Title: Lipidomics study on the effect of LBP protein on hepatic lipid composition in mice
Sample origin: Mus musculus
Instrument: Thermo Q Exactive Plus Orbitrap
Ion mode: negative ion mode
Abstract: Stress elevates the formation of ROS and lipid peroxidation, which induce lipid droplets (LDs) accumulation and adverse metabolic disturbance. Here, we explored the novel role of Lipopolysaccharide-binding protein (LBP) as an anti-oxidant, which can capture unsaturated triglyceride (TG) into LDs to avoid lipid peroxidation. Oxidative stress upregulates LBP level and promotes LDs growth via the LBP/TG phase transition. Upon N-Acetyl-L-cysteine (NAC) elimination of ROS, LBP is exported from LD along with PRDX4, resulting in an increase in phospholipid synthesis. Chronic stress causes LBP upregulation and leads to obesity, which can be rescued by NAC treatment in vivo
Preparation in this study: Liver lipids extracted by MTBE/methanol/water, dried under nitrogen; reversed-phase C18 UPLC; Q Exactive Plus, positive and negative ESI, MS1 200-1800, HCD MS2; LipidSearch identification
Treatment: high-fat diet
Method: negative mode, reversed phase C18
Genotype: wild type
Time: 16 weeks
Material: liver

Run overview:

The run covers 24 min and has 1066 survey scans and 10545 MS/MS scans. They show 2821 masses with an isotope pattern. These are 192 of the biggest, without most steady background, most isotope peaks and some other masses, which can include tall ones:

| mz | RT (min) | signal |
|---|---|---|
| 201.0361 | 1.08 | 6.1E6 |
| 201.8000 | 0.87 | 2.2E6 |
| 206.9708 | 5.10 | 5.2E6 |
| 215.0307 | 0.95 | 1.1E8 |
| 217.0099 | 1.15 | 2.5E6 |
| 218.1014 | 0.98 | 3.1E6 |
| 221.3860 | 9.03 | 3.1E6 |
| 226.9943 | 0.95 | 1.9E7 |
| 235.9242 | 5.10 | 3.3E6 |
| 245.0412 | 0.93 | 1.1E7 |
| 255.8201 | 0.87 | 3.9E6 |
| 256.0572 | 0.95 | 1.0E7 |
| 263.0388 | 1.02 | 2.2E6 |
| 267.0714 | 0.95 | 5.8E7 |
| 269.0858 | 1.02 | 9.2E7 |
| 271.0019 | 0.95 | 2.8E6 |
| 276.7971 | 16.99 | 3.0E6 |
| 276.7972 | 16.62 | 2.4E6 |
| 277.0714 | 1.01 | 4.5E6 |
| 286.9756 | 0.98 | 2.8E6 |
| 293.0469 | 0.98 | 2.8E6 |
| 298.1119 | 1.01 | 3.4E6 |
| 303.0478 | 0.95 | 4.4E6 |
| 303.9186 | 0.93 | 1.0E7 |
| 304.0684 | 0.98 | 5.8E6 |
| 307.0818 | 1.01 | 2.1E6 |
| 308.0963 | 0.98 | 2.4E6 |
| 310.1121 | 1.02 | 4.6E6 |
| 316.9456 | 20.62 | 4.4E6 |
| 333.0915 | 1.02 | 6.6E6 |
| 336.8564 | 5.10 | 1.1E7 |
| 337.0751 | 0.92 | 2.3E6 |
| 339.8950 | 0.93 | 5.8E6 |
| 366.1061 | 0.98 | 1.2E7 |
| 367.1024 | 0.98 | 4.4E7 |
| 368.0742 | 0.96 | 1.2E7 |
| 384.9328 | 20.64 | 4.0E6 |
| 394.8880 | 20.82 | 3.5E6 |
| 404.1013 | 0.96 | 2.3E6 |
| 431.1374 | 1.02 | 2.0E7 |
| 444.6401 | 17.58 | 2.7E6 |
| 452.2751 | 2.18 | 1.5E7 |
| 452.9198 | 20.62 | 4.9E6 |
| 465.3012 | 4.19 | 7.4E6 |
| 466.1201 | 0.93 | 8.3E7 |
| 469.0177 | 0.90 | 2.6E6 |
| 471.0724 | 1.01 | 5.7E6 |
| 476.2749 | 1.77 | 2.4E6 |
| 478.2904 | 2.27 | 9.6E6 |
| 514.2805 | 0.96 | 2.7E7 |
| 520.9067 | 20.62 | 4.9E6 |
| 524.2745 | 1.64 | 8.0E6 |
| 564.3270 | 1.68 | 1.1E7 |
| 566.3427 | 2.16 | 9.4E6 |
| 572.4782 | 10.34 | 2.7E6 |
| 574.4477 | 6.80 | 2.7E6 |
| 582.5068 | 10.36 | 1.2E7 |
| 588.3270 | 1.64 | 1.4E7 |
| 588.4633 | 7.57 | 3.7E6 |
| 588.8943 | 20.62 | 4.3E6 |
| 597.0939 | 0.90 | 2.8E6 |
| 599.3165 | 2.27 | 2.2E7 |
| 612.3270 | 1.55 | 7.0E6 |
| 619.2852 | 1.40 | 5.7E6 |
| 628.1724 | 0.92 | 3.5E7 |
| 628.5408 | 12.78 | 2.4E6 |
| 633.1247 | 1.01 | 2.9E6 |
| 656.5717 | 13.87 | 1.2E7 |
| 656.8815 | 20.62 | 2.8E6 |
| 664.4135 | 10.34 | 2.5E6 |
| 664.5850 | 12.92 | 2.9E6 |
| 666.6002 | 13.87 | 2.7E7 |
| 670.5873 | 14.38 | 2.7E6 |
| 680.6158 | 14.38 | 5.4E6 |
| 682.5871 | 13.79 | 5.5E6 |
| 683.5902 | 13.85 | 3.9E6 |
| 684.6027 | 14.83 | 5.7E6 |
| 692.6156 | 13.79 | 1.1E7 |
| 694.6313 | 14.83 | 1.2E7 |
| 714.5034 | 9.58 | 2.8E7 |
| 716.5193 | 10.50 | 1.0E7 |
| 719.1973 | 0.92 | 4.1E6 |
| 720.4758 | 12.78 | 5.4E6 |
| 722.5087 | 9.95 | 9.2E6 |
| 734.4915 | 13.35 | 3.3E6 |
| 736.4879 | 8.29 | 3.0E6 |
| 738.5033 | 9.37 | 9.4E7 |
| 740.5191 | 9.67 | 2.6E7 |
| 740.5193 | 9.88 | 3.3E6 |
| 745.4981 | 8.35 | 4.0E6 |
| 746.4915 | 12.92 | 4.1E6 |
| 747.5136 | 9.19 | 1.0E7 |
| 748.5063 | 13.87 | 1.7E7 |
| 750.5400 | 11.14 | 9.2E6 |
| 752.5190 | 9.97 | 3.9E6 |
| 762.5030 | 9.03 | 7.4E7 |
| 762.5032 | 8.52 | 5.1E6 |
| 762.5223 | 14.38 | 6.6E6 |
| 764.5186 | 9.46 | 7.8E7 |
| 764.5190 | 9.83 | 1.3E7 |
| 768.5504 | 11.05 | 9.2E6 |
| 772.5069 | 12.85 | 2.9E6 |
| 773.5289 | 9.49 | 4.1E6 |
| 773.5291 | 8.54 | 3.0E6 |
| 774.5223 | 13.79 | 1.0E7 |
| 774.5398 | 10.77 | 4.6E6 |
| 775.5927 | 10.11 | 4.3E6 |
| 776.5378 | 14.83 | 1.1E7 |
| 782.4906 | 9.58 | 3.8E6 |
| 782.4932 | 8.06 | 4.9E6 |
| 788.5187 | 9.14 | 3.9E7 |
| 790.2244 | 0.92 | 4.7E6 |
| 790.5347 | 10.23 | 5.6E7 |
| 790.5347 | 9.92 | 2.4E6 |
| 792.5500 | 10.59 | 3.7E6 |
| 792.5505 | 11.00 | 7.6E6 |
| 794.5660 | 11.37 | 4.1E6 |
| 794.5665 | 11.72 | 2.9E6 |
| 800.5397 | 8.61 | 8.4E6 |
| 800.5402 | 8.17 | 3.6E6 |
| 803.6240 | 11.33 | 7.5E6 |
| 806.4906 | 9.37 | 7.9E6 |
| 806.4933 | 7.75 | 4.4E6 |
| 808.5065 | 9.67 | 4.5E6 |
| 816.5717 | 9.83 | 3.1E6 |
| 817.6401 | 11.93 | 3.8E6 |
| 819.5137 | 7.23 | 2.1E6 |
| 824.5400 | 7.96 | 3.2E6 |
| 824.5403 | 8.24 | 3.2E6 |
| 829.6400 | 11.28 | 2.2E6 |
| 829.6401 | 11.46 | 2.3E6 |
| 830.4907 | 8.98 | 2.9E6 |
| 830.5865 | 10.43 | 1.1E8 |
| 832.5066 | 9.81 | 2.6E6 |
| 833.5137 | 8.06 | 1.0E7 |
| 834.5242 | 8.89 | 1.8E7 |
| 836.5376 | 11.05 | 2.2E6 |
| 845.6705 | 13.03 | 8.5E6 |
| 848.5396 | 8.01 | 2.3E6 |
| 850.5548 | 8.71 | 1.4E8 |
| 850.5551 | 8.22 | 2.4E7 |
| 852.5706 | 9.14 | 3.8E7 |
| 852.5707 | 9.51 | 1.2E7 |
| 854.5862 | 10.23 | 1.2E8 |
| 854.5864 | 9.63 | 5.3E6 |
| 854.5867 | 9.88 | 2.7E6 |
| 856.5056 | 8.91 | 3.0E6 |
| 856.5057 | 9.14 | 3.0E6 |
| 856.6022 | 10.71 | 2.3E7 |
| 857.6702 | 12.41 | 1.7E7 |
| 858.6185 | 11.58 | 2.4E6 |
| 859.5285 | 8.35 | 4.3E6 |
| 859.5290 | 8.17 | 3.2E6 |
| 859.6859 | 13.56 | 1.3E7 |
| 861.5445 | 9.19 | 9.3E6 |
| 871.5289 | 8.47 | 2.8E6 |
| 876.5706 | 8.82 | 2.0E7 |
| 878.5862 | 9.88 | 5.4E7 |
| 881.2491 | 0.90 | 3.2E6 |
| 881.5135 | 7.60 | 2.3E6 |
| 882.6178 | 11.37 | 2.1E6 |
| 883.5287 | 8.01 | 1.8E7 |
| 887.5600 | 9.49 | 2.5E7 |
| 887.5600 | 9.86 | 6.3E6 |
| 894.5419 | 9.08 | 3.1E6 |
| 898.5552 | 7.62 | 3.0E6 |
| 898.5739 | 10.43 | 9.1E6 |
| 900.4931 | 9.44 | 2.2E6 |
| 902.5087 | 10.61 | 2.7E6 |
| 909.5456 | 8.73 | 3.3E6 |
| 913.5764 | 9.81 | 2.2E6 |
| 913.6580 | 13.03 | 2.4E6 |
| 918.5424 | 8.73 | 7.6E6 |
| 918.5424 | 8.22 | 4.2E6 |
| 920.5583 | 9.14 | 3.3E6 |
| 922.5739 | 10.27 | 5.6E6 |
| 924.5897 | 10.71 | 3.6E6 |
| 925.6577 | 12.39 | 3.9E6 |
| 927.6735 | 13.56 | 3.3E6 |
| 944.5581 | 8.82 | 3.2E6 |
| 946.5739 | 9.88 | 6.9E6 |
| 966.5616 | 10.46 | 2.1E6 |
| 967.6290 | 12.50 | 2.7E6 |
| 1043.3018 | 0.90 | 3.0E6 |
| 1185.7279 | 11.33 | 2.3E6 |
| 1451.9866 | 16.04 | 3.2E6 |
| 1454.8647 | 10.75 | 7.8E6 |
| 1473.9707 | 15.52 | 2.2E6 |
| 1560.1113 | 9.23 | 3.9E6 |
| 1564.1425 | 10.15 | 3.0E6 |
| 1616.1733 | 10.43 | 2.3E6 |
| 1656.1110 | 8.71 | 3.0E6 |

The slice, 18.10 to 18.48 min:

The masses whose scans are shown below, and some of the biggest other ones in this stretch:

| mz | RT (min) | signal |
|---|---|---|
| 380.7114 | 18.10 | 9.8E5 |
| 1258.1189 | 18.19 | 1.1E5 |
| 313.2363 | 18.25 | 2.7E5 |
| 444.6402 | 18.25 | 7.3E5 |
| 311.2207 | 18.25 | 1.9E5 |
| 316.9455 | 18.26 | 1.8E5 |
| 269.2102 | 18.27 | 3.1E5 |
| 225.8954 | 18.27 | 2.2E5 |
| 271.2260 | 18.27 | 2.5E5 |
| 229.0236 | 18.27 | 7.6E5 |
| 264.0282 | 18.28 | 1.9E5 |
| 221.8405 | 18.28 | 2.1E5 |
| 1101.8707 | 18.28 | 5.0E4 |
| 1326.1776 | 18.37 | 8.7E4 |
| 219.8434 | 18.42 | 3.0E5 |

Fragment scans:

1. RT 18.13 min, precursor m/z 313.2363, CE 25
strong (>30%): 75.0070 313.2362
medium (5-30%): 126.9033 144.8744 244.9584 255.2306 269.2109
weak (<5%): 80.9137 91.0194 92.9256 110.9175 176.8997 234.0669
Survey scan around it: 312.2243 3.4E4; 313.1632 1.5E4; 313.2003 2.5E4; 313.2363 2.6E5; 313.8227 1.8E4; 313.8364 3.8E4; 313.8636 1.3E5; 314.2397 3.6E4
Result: Tentative composition C18H33O4-.

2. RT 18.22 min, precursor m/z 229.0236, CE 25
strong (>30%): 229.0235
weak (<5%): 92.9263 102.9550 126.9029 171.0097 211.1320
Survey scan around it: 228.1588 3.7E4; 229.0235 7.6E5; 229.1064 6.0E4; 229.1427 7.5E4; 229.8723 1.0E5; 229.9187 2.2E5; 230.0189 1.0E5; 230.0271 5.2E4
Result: Likely inorganic or metal-containing ion.

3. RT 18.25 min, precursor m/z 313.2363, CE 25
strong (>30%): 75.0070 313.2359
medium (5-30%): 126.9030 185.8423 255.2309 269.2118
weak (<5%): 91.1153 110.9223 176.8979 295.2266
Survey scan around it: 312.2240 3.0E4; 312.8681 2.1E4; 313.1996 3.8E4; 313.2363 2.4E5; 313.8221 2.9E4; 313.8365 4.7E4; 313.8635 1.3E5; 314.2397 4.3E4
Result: Tentative composition C18H33O4-. This scan alone may not settle the call.

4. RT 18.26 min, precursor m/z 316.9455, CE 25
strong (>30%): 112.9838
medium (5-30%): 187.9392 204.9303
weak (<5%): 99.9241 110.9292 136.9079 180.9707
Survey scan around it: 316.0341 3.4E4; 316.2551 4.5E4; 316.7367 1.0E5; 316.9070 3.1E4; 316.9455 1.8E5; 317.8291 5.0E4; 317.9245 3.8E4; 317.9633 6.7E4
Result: Likely inorganic or metal-containing ion. The spectrum may be mixed.

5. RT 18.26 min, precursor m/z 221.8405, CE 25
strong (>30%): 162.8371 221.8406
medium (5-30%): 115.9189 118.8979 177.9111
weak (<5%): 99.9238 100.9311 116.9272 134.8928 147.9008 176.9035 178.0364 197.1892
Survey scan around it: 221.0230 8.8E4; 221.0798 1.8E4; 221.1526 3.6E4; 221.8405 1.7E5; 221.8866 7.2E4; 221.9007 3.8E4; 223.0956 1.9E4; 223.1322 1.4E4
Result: Likely inorganic or metal-containing ion.

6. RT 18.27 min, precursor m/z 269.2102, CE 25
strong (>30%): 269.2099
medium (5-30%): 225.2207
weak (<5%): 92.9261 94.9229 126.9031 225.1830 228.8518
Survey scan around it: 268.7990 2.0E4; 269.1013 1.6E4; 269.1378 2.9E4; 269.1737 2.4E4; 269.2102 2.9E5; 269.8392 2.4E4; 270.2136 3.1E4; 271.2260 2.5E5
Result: Tentative composition C16H29O3-.

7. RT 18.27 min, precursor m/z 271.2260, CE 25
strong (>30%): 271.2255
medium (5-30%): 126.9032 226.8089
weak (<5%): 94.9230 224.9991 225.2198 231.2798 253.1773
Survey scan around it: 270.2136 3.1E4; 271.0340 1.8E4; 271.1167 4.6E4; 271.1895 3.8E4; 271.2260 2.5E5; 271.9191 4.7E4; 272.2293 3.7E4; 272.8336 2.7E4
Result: Ion formula C16H31O3-; adduct and structure open. This scan alone may not settle the call.

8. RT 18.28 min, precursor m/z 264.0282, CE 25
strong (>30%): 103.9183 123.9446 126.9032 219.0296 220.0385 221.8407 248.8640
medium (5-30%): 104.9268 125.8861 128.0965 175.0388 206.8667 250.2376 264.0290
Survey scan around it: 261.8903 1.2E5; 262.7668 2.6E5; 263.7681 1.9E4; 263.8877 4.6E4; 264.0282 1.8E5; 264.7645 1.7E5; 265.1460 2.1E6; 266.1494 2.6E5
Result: Likely inorganic or metal-containing ion.

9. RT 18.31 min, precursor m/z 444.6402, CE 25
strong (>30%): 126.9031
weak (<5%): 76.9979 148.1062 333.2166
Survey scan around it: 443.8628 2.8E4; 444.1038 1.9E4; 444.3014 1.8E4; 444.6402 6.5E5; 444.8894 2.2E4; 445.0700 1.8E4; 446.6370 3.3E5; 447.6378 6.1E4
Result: Likely inorganic or metal-containing ion.

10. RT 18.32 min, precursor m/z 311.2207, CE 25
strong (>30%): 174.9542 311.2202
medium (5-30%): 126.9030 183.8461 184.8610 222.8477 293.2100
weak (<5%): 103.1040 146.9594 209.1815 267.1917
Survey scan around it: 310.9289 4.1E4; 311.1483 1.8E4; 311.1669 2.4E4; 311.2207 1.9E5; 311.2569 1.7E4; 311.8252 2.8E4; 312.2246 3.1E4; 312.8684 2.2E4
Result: Tentative composition C18H31O4-.

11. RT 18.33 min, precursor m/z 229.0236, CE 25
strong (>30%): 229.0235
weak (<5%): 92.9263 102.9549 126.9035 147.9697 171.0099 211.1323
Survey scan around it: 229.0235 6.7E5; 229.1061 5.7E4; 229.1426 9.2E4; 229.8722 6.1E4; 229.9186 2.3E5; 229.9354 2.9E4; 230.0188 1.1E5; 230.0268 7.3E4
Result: Likely inorganic or metal-containing ion.

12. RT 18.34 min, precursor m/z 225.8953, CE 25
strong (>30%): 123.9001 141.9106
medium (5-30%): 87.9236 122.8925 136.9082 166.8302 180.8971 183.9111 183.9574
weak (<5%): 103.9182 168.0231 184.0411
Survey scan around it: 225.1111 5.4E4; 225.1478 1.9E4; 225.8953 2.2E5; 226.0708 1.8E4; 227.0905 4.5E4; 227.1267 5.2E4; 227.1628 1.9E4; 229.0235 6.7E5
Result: Likely inorganic or metal-containing ion.

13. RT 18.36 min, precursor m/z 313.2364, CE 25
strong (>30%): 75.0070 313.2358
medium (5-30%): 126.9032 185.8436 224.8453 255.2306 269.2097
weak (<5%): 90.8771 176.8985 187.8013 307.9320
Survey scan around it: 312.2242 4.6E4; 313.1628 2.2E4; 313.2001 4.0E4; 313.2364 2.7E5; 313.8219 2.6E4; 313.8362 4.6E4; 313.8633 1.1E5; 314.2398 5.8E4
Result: Tentative composition C18H33O4-. This scan alone may not settle the call.

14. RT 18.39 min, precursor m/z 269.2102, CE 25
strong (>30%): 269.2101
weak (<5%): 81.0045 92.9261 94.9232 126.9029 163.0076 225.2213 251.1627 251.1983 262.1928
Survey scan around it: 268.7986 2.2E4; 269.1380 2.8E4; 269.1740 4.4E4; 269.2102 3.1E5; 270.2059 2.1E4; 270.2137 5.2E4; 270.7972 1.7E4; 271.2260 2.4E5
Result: Tentative composition C16H29O3-.

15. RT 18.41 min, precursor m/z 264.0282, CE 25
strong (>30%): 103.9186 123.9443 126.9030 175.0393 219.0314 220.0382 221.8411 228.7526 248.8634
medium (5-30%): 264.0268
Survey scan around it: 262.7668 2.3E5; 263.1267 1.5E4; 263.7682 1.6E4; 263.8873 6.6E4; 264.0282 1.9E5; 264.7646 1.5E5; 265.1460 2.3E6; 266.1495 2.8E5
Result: Likely inorganic or metal-containing ion.

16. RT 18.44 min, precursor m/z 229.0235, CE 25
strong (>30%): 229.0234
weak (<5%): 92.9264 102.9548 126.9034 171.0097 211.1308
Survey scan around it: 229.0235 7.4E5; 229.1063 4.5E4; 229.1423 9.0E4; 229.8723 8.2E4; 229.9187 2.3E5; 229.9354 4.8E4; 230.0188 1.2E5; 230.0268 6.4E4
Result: Likely inorganic or metal-containing ion.

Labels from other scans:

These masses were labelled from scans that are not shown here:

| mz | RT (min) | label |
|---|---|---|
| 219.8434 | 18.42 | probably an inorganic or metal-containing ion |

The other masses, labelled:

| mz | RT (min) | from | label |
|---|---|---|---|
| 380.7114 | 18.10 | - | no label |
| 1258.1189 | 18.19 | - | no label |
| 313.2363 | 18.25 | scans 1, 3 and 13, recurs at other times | tentatively C18H33O4- (perhaps background, or a peak's tail) |
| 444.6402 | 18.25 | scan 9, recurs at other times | probably an inorganic or metal-containing ion (perhaps background, or a peak's tail) |
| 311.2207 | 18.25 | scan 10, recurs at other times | tentatively C18H31O4- (perhaps background, or a peak's tail) |
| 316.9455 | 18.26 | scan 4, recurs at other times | probably an inorganic or metal-containing ion (perhaps background, or a peak's tail) |
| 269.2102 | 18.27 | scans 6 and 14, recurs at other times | tentatively C16H29O3- (perhaps background, or a peak's tail) |
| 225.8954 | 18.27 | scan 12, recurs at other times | probably an inorganic or metal-containing ion (perhaps background, or a peak's tail) |
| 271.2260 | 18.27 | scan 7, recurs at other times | probably C16H31O3- (perhaps background, or a peak's tail) |
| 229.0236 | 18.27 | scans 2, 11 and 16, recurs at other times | probably an inorganic or metal-containing ion (perhaps background, or a peak's tail) |
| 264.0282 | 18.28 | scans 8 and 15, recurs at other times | probably an inorganic or metal-containing ion (perhaps background, or a peak's tail) |
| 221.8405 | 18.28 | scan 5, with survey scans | probably an isotope peak of 219.8434 |
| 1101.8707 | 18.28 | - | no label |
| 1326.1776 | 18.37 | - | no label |